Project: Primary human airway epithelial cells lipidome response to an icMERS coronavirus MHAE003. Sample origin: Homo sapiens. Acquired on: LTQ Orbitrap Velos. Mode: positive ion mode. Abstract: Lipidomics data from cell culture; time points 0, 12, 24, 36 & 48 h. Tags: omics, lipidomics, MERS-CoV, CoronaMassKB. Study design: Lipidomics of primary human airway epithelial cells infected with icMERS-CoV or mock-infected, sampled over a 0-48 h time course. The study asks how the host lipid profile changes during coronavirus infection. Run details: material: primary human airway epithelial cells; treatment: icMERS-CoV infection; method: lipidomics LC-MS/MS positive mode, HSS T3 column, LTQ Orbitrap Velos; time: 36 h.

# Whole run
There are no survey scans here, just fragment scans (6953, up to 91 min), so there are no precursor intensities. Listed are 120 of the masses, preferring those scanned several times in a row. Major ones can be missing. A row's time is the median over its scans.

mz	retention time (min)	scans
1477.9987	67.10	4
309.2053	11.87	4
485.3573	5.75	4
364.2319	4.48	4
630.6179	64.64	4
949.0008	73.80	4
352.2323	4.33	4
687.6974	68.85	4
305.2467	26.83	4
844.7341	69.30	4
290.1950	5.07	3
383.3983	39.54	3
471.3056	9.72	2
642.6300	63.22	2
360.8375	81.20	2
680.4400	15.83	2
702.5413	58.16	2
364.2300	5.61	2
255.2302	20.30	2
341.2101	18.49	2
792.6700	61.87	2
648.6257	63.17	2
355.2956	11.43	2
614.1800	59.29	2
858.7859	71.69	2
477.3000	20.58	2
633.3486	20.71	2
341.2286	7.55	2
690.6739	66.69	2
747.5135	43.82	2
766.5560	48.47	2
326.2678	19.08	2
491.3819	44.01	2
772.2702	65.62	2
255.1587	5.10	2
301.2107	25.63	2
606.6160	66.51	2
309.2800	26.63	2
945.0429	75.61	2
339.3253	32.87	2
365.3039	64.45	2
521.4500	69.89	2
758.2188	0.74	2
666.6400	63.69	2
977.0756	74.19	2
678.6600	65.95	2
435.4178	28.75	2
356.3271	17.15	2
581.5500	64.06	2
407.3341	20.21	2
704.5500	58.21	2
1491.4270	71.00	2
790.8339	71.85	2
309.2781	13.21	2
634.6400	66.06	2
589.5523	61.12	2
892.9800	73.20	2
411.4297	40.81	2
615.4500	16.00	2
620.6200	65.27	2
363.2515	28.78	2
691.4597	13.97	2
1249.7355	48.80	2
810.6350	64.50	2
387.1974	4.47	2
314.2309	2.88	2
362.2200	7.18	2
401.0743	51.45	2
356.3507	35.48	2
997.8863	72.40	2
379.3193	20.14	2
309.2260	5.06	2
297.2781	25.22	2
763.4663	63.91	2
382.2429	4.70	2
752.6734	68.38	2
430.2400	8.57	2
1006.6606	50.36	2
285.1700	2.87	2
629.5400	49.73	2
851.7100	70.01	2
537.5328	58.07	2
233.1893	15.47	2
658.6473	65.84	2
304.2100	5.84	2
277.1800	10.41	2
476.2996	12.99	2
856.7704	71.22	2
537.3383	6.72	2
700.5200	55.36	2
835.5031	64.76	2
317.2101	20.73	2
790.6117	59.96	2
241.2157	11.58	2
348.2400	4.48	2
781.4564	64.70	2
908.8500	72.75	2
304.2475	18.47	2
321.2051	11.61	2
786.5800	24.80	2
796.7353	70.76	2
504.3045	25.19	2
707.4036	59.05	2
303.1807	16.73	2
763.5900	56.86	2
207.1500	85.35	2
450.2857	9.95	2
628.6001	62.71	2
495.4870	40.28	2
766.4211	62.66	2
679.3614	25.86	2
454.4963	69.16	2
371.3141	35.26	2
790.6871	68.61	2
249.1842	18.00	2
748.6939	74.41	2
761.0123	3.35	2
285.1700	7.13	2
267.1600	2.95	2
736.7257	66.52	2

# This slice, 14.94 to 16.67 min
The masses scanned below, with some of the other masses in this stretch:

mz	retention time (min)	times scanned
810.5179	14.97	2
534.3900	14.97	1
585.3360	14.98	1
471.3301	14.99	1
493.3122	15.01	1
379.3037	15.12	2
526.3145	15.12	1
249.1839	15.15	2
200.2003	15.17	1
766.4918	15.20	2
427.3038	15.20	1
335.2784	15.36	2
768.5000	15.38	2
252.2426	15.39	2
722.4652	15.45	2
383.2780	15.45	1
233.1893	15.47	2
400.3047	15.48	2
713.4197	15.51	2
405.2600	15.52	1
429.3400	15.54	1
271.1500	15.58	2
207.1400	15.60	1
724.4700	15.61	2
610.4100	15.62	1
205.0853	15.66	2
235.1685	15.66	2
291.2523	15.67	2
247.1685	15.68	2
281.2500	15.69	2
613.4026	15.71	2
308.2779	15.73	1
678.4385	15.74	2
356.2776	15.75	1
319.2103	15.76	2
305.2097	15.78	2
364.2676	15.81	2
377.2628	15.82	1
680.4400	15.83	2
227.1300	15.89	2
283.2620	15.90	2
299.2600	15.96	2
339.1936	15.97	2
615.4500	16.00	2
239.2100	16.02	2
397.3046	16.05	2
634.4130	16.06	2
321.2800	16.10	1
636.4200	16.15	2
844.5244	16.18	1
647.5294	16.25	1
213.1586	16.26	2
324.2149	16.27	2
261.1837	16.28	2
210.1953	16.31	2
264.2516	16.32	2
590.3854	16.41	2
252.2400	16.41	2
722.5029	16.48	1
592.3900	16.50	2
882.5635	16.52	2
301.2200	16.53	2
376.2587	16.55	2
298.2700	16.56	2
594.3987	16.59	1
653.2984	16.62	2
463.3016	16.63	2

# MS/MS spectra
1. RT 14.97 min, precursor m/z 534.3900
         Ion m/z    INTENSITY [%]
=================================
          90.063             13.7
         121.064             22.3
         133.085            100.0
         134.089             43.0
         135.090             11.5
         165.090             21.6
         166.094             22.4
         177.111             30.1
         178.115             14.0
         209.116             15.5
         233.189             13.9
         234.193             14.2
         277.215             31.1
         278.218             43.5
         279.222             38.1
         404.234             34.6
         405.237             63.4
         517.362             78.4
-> Formula candidates: C30H52N3O5+ 0.21. Low-mass fragments fit 121.064 C8H9O+.

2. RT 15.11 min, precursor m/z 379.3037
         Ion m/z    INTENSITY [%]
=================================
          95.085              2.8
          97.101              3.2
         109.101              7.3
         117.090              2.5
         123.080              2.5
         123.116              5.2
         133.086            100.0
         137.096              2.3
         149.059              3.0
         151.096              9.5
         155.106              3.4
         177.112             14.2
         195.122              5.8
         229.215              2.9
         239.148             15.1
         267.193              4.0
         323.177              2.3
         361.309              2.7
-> Fragment formulas: 239.148 C10H23O6+, 133.086 C6H13O3+. C20H43O6+; most likely C20H42O6 as [M+H]+. No structure assigned. Class: Organooxygen compounds.
Structure candidates for C20H42O6 [M+H]+, most likely first: 2-[2-[2-[2-(2-decoxyethoxy)ethoxy]ethoxy]ethoxy]ethanol, CCCCCCCCCCOCCOCCOCCOCCOCCO (0.38); CCCCCCC(C)CCOCCOCCOCCOCCOCCO (0.03); none of these (0.59)

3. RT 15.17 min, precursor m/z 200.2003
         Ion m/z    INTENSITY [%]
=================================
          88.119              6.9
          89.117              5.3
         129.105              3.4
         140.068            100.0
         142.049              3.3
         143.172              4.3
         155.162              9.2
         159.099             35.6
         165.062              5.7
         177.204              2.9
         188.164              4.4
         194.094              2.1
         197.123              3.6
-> Best ion formula, uncertain: C12H26NO+. Some main peaks are unassigned, so the spectrum may be mixed.

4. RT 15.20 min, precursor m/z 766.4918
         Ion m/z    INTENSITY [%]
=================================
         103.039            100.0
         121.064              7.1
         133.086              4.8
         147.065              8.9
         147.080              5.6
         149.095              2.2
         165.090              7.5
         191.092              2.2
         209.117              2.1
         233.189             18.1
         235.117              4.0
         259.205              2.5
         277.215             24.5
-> C38H72NO14+; most likely C38H68O14 as [M+NH4]+. No structure assigned.
Structure candidates for C38H68O14 [M+NH4]+, most likely first: CCCCCCCCc1ccc(OCCOCCOCCOCCOCCOCCOCCOCCOCCOCCOCCOCC(=O)O)cc1 (0.20); CC(C)(C)CC(C)(C)c1ccc(OCCOCCOCCOCCOCCOCCOCCOCCOCCOCCOCCOCC(=O)O)cc1 (in silico) (0.13); none of these (0.67)

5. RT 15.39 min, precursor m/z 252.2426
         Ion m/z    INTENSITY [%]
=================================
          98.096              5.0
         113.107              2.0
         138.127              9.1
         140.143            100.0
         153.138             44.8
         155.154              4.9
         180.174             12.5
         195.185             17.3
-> C15H30N3+; most likely C15H29N3 as [M+H]+. No structure assigned.

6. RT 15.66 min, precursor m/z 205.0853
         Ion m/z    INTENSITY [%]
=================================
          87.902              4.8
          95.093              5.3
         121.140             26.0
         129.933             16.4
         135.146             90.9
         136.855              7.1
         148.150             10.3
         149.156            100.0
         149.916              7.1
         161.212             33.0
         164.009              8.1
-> Ion formula C12H13O3+; adduct and structure open. This scan alone may not settle the call. Some main peaks are unassigned, so the spectrum may be mixed.

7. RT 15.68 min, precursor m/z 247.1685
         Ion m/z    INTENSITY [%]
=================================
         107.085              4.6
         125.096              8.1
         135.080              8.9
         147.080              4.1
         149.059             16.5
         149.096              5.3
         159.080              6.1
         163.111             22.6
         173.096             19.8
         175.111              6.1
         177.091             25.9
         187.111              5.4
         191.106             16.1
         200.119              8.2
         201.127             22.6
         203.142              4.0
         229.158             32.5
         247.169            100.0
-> C16H23O2+; most likely C16H22O2 as [M+H]+. No structure assigned.

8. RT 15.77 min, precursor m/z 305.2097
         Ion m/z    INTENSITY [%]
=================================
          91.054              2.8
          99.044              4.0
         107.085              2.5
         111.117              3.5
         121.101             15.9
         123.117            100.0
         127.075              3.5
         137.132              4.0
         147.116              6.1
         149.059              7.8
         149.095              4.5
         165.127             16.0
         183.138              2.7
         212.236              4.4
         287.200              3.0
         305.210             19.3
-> Ion formula C19H29O3+; adduct and structure open.

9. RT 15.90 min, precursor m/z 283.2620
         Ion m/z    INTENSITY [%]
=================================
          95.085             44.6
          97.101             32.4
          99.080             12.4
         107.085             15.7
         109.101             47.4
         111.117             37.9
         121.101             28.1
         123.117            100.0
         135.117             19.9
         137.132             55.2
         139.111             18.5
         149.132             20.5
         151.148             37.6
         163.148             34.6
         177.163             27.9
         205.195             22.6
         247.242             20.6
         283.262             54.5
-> Assigned ions: 137.132 C10H17+, 123.117 C9H15+, 109.101 C8H13+. C18H35O2+; most likely C18H34O2 as [M+H]+. No structure assigned.

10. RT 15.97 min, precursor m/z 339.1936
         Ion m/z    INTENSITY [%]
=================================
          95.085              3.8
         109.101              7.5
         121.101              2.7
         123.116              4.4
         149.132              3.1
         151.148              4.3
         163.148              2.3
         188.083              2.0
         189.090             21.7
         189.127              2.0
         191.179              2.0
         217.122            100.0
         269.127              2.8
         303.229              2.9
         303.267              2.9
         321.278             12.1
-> C22H27O3+; most likely C22H26O3 as [M+H]+. No structure assigned.

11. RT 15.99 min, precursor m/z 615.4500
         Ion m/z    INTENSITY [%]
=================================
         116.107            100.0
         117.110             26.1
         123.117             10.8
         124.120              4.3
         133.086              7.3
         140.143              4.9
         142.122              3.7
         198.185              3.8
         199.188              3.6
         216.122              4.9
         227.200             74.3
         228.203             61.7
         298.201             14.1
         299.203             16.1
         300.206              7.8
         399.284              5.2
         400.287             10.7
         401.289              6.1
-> Low-mass fragments fit 133.086 C6H13O3+, 123.117 C9H15+, 116.107 C6H14NO+.

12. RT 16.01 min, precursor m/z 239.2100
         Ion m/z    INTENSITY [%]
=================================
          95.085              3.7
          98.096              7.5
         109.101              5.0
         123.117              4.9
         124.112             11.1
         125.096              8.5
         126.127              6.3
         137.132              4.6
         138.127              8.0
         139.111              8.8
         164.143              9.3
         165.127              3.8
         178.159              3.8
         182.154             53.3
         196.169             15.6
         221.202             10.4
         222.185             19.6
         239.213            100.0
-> Ion formula C14H27N2O+; adduct and structure open.

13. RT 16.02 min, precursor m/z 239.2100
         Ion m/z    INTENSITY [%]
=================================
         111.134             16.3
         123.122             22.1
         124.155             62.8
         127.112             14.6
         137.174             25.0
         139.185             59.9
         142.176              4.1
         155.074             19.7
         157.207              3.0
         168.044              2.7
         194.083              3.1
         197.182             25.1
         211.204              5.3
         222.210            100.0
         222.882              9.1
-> Ion formula C14H27N2O+; adduct and structure open. This scan alone may not settle the call. Some main peaks are unassigned, so the spectrum may be mixed.

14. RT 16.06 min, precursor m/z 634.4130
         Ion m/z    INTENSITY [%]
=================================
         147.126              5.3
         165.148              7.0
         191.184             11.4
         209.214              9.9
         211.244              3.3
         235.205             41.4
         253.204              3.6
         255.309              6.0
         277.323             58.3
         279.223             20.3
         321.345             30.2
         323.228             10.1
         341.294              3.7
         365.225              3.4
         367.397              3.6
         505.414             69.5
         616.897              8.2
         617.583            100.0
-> Ion formula C32H60NO11+; adduct and structure open. This scan alone may not settle the call. Some main peaks are unassigned, so the spectrum may be mixed.

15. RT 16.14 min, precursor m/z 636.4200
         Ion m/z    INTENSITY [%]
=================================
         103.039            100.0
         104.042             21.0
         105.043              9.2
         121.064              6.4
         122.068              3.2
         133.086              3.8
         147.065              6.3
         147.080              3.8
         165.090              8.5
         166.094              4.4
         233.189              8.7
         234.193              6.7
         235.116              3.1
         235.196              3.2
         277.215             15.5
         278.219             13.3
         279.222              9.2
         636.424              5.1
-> Low-mass fragments fit 121.064 C8H9O+, 103.039 C4H7O3+.

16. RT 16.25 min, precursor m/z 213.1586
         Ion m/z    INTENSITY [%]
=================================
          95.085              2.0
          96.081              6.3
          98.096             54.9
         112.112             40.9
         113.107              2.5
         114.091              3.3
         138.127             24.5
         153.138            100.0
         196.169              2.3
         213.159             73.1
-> Assigned product ions: 153.138 C9H17N2+, 112.112 C7H14N+, 98.096 C6H12N+. C11H21N2O2+; most likely C11H20N2O2 as [M+H]+. No structure assigned.

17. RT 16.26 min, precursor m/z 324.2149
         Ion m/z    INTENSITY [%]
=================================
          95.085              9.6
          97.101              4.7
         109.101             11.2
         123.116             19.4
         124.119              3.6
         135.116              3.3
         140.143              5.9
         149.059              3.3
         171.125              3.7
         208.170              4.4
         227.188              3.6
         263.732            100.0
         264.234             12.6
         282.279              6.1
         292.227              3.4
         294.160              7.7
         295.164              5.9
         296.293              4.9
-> Low-mass fragments fit 140.143 C9H18N+, 123.116 C9H15+, 109.101 C8H13+, 95.085 C7H11+.

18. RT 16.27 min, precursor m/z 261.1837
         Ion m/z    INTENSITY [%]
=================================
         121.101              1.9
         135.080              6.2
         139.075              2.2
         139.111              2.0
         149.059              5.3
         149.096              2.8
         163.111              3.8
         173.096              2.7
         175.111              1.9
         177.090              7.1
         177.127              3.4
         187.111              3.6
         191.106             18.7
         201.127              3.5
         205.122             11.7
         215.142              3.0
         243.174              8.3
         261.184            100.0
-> C17H25O2+; most likely C17H24O2 as [M+H]+. No structure assigned.

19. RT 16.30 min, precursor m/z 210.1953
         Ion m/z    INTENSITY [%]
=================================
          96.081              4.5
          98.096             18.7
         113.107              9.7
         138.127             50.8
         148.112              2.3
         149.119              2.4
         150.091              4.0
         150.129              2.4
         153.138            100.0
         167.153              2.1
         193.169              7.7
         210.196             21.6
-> C12H24N3+; most likely C12H23N3 as [M+H]+. No structure assigned.

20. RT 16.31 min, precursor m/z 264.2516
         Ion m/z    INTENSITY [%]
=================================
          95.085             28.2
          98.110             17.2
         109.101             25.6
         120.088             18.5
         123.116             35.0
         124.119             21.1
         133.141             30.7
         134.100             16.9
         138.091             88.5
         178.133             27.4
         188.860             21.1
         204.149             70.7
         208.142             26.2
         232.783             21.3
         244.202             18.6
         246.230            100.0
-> Unassigned.

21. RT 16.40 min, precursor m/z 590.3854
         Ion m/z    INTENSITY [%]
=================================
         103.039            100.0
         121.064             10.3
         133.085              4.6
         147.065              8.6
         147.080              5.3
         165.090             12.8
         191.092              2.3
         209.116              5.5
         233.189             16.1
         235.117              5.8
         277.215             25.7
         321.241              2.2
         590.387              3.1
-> C30H56NO10+; most likely C30H52O10 as [M+NH4]+. No structure assigned. Class: Benzene and substituted derivatives.
Structure candidates for C30H52O10 [M+NH4]+, most likely first: CC(C)(C)CC(C)(C)c1ccc(OCCOCCOCCOCCOCCOCCOCCOCC(=O)O)cc1 (in silico) (0.20); CCCCCCCCc1ccc(OCCOCCOCCOCCOCCOCCOCCOCC(=O)O)cc1 (0.08); none of these (0.72)

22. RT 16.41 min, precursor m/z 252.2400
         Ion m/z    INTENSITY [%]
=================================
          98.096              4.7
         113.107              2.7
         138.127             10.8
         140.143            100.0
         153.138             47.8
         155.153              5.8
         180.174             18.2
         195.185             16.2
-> No annotation.

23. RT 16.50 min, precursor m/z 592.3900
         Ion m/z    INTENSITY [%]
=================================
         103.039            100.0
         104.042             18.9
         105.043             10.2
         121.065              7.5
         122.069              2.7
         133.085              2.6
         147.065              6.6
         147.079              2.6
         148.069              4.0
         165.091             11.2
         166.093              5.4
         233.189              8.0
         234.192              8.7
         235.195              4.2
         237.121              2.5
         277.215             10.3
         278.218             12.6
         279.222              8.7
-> Low-mass fragments fit 121.065 C8H9O+, 103.039 C4H7O3+.

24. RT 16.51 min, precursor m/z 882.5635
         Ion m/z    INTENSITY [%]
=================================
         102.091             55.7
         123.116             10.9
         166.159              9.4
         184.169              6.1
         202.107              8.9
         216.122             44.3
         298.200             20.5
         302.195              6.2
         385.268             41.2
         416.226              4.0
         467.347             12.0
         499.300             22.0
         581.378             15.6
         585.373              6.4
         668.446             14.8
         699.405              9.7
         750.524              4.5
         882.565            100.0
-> Low-mass fragments fit 166.159 C11H20N+, 123.116 C9H15+, 102.091 C5H12NO+.

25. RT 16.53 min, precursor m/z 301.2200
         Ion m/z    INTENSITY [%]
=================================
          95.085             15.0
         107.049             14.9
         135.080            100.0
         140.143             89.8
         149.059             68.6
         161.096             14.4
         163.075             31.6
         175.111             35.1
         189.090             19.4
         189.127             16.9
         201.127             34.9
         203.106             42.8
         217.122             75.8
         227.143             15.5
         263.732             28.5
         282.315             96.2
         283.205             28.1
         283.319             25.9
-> Low-mass fragments fit 95.085 C7H11+.

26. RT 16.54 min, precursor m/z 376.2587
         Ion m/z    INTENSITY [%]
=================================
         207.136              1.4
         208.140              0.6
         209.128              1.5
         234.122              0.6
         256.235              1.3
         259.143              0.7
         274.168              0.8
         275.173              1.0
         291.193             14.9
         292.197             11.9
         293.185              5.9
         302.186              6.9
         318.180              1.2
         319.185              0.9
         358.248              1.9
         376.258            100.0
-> Tentatively CC(C)(C)C(=O)Nc1cc(NC(=O)C(C)(C)C)cc(NC(=O)C(C)(C)C)c1 (C21H33N3O3, [M+H]+). Class: Benzene and substituted derivatives.
Structure candidates for C21H33N3O3 [M+H]+, most likely first: CC(C)(C)C(=O)Nc1cc(NC(=O)C(C)(C)C)cc(NC(=O)C(C)(C)C)c1 (0.53); CC(C)(C)C(=O)Nc1ccc(NC(=O)C(C)(C)C)c(NC(=O)C(C)(C)C)c1 (0.07); CCC1C=CCCC2(CC3CCC4CC5(NC(=N2)N34)OC(C)CCC5O)O1 (0.03); none of these (0.37)

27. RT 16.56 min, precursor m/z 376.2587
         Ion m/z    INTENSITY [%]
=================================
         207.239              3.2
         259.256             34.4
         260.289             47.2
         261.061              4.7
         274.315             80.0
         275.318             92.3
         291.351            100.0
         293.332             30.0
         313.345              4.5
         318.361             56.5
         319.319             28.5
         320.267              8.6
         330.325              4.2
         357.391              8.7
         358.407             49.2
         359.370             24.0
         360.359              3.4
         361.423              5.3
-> Best ion formula, uncertain: C21H34N3O3+. This scan alone may not settle the call. Some main peaks are unassigned, so the spectrum may be mixed.

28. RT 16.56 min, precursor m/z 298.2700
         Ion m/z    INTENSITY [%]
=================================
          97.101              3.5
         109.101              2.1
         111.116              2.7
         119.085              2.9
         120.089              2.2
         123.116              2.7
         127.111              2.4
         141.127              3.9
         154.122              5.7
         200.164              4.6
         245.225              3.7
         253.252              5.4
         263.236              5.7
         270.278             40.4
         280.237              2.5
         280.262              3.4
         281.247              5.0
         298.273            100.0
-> Assigned product ions: 270.278 C17H36NO+, 263.236 C18H31O+, 253.252 C17H33O+, 154.122 C9H16NO+. Best ion formula, uncertain: C18H36NO2+.

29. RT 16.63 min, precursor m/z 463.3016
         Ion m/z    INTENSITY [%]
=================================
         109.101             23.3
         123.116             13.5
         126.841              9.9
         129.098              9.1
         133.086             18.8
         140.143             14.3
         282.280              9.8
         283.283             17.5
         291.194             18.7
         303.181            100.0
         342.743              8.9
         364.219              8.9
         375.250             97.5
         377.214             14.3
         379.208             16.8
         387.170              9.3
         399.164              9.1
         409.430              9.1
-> Low-mass fragments fit 140.143 C9H18N+, 133.086 C6H13O3+, 123.116 C9H15+, 109.101 C8H13+. Often a marker: 133.086 (polyethylene glycol unit); isomers are possible.

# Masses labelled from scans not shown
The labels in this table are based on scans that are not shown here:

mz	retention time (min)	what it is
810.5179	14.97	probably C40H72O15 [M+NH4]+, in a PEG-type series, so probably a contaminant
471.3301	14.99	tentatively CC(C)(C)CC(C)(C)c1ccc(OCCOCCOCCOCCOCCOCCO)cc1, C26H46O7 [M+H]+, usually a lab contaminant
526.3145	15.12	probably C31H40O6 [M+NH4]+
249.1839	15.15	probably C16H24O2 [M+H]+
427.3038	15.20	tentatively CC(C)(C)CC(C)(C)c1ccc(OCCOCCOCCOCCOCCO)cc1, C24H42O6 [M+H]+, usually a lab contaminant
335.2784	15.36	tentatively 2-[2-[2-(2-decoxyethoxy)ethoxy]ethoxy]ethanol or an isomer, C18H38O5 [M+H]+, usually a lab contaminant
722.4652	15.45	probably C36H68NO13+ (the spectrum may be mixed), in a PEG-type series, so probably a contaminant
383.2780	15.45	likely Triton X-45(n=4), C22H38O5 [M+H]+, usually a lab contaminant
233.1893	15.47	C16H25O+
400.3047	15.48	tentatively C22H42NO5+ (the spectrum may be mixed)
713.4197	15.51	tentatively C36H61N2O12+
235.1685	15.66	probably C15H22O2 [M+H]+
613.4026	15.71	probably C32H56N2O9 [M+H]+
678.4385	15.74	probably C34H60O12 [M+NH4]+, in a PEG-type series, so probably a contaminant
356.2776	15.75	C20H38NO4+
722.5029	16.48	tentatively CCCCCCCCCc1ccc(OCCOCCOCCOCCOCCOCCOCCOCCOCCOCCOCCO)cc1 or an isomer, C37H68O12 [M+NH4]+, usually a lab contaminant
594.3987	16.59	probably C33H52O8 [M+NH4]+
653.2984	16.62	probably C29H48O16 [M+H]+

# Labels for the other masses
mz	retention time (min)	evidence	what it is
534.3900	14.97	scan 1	unknown
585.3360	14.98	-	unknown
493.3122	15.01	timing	probably [M+Na]+ of the molecule that gives 471.3301 (C26H46O7), usually a lab contaminant
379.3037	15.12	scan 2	probably C20H42O6 [M+H]+
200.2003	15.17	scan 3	tentatively C12H26NO+ (the spectrum may be mixed)
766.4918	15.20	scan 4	probably C38H68O14 [M+NH4]+, in a PEG-type series, so probably a contaminant
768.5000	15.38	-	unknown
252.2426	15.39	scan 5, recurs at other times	probably C15H29N3 [M+H]+ (perhaps background, or a peak's tail)
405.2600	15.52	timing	probably [M+Na]+ of the molecule that gives 383.2780 (likely Triton X-45(n=4)), usually a lab contaminant
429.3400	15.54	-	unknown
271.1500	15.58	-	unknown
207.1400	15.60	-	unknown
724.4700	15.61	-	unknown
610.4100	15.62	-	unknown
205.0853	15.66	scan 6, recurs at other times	probably C12H13O3+ (the spectrum may be mixed) (perhaps background, or a peak's tail)
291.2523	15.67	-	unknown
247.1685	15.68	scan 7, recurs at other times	probably C16H22O2 [M+H]+ (perhaps background, or a peak's tail)
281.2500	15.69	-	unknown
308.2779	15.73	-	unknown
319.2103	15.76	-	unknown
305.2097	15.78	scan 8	C19H29O3+
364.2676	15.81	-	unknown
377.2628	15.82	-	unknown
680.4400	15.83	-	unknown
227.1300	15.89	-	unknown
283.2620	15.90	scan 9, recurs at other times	probably C18H34O2 [M+H]+ (perhaps background, or a peak's tail)
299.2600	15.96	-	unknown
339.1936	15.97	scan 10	probably C22H26O3 [M+H]+
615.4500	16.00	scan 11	unknown
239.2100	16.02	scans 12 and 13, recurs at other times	C14H27N2O+ (perhaps background, or a peak's tail)
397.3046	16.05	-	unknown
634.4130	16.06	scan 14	probably C32H60NO11+ (the spectrum may be mixed), in a PEG-type series, so probably a contaminant
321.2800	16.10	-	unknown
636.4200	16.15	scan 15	unknown
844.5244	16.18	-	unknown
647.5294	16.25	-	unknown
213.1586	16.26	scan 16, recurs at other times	probably C11H20N2O2 [M+H]+ (perhaps background, or a peak's tail)
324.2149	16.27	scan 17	unknown
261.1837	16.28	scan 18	probably C17H24O2 [M+H]+
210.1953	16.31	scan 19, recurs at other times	probably C12H23N3 [M+H]+ (perhaps background, or a peak's tail)
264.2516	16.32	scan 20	unknown
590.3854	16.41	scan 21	probably C30H52O10 [M+NH4]+, in a PEG-type series, so probably a contaminant
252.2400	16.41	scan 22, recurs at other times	unknown (perhaps background, or a peak's tail)
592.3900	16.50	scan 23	unknown
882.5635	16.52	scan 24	unknown
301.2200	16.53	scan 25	unknown
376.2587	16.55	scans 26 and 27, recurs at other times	tentatively CC(C)(C)C(=O)Nc1cc(NC(=O)C(C)(C)C)cc(NC(=O)C(C)(C)C)c1, C21H33N3O3 [M+H]+, usually a lab contaminant (perhaps background, or a peak's tail)
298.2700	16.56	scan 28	tentatively C18H36NO2+
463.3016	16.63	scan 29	unknown

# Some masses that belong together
- At 14.99 min, 2 masses probably come from one molecule, tentatively CC(C)(C)CC(C)(C)c1ccc(OCCOCCOCCOCCOCCOCCO)cc1 (C26H46O7), usually a lab contaminant: 471.3301 [M+H]+ and 493.3122 [M+Na]+.
- At 15.45 min, 2 masses probably come from one molecule, likely Triton X-45(n=4) (C22H38O5), usually a lab contaminant: 383.2780 [M+H]+ and 405.2600 [M+Na]+.